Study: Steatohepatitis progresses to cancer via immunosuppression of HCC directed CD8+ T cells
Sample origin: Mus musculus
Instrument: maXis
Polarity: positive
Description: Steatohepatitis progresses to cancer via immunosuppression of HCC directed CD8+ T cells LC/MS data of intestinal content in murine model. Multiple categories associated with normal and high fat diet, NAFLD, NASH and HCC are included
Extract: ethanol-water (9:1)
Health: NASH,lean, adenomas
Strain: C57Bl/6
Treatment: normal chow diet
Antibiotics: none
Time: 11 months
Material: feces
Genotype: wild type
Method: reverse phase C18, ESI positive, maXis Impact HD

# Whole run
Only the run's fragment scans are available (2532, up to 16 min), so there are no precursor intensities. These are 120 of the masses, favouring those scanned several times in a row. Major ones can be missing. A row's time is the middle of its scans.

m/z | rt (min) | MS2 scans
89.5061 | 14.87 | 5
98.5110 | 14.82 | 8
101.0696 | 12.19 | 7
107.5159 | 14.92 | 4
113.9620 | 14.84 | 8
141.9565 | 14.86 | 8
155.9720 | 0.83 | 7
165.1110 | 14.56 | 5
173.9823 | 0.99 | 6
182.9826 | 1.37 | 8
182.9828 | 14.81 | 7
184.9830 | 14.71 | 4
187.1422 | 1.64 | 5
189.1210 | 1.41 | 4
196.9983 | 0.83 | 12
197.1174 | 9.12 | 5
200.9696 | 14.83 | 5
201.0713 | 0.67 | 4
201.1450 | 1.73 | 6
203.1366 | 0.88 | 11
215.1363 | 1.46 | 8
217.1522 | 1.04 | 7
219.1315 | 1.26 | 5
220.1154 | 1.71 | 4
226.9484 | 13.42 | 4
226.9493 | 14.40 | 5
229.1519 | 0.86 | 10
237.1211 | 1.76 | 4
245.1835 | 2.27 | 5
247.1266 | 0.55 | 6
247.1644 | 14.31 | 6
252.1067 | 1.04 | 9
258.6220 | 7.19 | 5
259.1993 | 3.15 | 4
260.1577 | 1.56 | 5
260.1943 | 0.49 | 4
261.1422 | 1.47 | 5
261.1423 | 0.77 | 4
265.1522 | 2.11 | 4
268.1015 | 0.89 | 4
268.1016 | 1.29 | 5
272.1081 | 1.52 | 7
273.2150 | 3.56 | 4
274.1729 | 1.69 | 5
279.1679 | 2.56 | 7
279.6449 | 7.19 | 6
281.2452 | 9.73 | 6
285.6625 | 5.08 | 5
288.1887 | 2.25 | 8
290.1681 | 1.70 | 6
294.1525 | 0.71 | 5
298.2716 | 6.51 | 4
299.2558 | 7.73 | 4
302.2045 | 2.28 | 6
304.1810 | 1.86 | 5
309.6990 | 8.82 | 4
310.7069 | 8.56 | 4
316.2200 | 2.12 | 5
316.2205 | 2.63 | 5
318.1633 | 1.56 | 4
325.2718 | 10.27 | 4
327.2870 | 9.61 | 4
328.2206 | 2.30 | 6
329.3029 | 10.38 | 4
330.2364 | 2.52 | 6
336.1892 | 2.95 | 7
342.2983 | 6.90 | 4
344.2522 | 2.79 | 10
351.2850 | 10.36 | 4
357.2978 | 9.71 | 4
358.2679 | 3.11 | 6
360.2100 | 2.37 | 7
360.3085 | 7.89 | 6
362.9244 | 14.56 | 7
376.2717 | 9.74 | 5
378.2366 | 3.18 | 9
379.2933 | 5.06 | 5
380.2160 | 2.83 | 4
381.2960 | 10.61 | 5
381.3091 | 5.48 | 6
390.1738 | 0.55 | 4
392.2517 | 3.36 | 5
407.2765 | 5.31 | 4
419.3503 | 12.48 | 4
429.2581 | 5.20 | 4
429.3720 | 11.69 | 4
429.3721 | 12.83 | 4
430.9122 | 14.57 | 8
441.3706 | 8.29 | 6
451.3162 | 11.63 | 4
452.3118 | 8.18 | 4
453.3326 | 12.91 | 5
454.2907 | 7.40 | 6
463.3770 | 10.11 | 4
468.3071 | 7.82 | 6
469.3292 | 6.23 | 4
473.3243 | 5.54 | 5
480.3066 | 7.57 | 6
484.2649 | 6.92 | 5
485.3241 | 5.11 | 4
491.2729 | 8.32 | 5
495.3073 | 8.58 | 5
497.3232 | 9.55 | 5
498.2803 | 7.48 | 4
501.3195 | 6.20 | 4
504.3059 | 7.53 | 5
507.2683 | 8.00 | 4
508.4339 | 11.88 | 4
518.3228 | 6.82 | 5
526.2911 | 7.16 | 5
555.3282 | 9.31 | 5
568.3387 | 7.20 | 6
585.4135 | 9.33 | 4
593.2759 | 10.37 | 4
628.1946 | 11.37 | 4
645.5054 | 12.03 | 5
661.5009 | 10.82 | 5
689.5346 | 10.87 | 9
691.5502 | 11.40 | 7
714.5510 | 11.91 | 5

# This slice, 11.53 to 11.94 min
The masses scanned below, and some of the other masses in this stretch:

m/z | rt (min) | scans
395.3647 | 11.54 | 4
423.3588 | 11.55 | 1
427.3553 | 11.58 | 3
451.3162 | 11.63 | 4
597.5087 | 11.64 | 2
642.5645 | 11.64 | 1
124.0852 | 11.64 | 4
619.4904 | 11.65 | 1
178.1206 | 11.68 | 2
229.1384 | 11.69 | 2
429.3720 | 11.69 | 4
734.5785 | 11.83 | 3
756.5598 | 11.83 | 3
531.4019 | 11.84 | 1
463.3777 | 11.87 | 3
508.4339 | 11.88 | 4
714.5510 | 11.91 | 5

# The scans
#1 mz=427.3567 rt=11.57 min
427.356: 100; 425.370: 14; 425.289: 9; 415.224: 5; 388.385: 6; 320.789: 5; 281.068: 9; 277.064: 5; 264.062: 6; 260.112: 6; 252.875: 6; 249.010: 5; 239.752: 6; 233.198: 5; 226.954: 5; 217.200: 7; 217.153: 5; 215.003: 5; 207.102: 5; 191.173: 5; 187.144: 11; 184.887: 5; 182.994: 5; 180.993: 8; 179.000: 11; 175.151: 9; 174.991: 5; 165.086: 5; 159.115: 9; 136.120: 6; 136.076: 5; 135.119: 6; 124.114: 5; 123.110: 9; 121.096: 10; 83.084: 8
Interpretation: Tentative composition C29H47O2+. This scan alone may not settle the call.

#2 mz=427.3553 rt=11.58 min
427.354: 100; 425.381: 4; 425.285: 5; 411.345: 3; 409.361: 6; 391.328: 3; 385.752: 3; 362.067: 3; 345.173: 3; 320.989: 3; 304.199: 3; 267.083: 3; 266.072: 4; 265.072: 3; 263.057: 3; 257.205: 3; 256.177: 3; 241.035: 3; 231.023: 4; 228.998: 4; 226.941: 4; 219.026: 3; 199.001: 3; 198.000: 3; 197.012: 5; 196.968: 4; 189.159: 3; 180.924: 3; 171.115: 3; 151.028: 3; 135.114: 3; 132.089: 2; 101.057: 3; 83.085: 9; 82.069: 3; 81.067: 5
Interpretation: Tentative composition C29H47O2+.

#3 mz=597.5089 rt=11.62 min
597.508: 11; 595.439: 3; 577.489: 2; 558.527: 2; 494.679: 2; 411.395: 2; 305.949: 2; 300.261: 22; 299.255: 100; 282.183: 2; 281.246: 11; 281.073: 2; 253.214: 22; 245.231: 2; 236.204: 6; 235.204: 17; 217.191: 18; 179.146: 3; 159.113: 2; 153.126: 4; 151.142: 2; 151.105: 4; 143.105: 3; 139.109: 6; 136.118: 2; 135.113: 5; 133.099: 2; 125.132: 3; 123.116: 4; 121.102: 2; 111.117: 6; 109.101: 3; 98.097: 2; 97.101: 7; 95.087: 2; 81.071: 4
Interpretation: Tentative composition C36H69O6+.
Annotated peaks: 97.101 C7H13+ | 111.117 C8H15+ | 139.109 C9H15O+ | 235.204 C16H27O+ | 253.214 C16H29O2+ | 281.246 C18H33O2+ | 299.255 C18H35O3+ | 597.508 C36H69O6+ precursor

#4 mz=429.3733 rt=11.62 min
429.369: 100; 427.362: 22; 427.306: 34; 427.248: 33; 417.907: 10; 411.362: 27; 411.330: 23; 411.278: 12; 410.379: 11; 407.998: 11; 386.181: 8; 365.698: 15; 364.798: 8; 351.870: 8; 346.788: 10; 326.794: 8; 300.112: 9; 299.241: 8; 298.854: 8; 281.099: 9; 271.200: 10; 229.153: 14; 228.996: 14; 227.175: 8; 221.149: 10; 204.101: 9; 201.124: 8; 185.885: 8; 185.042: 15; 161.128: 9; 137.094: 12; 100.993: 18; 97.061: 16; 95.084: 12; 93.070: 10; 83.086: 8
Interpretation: Tentative composition C29H49O2+. This scan alone may not settle the call. Some main peaks are unassigned, so the spectrum may be mixed.

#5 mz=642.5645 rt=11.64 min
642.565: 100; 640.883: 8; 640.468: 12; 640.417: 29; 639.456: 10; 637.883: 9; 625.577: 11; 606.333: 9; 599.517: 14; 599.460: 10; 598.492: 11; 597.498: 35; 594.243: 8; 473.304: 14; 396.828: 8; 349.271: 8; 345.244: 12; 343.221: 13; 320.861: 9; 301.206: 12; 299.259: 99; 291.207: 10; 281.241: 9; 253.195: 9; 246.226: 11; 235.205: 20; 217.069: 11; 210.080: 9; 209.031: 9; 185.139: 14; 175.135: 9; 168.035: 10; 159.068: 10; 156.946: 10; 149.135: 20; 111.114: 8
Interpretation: Tentative composition C38H76NO6+.

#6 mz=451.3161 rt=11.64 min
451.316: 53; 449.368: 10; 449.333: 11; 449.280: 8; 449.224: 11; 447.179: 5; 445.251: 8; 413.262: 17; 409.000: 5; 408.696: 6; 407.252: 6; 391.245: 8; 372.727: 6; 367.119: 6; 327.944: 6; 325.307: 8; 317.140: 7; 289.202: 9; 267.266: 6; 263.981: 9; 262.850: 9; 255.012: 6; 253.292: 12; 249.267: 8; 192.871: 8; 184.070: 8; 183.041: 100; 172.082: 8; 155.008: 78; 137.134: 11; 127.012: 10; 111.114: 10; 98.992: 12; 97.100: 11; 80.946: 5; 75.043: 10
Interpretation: Tentatively the lipid LPA O-20:1 (C23H47O6P, [M+H]+).

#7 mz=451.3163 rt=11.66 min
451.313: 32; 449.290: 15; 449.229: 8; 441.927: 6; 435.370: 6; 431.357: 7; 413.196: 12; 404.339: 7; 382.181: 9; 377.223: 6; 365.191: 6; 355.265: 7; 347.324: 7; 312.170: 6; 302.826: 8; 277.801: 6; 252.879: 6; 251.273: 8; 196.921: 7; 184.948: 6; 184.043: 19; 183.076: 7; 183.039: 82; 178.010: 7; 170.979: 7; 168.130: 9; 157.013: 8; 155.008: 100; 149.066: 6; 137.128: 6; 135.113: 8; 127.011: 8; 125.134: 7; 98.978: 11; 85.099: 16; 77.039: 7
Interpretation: Fragments with one fitting formula: 77.039 C6H5+.

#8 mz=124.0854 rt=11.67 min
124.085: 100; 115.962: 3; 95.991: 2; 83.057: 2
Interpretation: Composition C6H10N3+; not identified further. This scan alone may not settle the call.

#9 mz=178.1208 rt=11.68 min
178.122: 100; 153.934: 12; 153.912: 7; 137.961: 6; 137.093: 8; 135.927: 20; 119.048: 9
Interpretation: Tentative composition C11H16NO+. This scan alone may not settle the call.

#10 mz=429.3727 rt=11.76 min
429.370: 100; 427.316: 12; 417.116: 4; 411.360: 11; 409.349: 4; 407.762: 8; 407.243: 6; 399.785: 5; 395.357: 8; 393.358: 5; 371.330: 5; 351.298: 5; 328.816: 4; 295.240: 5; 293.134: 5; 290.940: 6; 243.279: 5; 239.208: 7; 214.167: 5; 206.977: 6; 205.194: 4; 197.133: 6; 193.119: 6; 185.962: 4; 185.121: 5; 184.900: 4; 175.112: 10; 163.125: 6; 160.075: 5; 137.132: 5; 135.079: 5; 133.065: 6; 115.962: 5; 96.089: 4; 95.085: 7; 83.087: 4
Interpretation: Composition C29H49O2+; not identified further. This scan alone may not settle the call.

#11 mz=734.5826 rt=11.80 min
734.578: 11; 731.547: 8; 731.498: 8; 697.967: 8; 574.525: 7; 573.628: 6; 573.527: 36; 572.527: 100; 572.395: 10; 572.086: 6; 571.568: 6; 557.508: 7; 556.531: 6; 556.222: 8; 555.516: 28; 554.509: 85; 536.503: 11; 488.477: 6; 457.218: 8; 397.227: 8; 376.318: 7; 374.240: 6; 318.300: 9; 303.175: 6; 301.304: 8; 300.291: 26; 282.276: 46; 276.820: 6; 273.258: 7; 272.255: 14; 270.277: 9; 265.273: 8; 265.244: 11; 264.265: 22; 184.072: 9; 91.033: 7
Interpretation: Neutral losses: C6H10O5 to 572.527.

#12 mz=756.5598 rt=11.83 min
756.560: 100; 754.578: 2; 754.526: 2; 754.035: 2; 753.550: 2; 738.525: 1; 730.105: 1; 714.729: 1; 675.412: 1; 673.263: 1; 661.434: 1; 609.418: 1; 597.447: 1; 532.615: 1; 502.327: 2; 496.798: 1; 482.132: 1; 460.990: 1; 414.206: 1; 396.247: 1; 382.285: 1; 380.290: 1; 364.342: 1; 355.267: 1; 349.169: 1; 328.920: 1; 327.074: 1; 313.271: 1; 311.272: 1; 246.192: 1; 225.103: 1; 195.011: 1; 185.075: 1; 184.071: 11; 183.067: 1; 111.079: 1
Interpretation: Tentatively the lipid SM 36:5;O3 (C41H75N2O7P, [M+NH4]+). This scan alone may not settle the call.
Annotated peaks: 111.079 C7H11O+ | 311.272 C23H35+ | 313.271 C19H37O3+ | 355.267 C16H40N2O4P+ | 502.327 C26H49NO6P+ | 738.525 C41H75N2O7P+• | 756.560 C41H79N3O7P+ precursor

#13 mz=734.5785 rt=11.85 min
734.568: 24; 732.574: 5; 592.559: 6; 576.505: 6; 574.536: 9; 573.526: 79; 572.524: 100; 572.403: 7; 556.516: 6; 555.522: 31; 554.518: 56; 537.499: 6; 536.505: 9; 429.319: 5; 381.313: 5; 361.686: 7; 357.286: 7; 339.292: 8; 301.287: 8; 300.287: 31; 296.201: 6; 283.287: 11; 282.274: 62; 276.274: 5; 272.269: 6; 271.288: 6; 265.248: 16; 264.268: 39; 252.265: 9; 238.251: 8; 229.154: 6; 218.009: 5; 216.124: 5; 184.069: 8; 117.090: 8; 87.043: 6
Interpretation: Composition C40H80NO10+; not identified further.

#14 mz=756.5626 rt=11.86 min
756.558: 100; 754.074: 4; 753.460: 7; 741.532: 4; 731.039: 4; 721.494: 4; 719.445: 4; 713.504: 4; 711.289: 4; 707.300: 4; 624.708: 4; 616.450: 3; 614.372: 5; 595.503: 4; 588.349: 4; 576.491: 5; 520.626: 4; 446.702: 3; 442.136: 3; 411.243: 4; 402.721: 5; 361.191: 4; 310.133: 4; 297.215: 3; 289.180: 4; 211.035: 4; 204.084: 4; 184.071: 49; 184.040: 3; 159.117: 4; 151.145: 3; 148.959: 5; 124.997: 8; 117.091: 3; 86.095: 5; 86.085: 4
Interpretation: Tentatively the lipid SM 36:5;O3 (C41H75N2O7P, [M+NH4]+).
Annotated peaks: 86.095 C5H12N+ | 124.997 C4HN2O3+ | 211.035 C6H12O6P+ | 756.558 C41H79N3O7P+ precursor

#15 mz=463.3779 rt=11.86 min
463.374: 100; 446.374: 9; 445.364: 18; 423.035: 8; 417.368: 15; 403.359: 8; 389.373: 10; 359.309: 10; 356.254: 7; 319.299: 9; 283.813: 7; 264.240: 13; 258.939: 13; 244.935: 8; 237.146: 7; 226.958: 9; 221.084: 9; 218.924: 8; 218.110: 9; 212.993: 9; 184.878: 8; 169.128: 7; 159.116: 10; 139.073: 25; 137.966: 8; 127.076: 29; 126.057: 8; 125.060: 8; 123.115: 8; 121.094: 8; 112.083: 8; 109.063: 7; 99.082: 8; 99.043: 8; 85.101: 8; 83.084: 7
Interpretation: Tentative composition C29H51O4+. This scan alone may not settle the call.

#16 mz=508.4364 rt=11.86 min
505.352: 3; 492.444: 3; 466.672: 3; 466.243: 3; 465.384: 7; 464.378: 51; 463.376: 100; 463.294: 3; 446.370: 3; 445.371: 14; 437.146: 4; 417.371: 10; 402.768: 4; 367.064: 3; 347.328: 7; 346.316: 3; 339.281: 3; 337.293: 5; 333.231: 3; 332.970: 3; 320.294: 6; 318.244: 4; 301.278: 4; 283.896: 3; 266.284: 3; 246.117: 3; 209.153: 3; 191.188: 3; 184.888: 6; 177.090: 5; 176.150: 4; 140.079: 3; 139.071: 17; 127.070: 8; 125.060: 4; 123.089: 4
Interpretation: Neutral losses: C2H7N to 463.376, C3H9NO2 to 417.371.

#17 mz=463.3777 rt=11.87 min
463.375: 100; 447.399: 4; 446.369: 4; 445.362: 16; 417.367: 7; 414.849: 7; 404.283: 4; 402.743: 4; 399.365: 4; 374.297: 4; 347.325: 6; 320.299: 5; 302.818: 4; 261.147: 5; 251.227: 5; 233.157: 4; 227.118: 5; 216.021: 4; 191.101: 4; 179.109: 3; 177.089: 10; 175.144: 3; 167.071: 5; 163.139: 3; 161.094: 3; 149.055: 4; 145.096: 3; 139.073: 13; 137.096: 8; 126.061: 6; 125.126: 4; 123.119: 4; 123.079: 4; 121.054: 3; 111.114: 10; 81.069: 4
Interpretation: Tentative composition C29H51O4+. This scan alone may not settle the call.

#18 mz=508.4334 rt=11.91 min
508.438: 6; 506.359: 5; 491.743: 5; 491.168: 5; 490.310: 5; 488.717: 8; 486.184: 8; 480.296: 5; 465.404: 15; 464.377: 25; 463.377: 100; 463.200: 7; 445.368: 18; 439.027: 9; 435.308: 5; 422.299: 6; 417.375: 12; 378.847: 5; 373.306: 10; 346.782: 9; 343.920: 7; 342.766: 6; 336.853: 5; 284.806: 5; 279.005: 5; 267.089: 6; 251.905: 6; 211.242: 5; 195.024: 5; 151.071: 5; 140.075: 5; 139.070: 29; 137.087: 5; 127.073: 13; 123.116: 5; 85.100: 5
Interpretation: Fragments with one fitting formula: 123.116 C9H15+, 85.100 C6H13+.

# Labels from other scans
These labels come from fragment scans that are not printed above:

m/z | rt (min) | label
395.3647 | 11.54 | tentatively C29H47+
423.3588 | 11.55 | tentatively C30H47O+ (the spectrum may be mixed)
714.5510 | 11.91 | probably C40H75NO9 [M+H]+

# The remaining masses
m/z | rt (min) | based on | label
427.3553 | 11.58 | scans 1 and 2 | tentatively C29H47O2+
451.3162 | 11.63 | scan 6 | tentatively LPA O-20:1, C23H47O6P [M+H]+
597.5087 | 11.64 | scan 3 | tentatively C36H69O6+
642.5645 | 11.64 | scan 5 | tentatively C38H76NO6+
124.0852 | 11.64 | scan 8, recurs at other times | probably C6H10N3+ (perhaps background, or a peak's tail)
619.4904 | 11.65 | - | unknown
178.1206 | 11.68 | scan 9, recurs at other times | tentatively C11H16NO+ (perhaps background, or a peak's tail)
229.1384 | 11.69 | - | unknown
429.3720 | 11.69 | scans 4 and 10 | tentatively C29H49O2+ (the spectrum may be mixed)
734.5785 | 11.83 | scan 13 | probably C40H80NO10+
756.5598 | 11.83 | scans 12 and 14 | tentatively SM 36:5;O3, C41H75N2O7P [M+NH4]+
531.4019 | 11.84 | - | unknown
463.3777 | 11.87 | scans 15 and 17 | tentatively C29H51O4+
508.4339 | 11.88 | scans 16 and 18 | unknown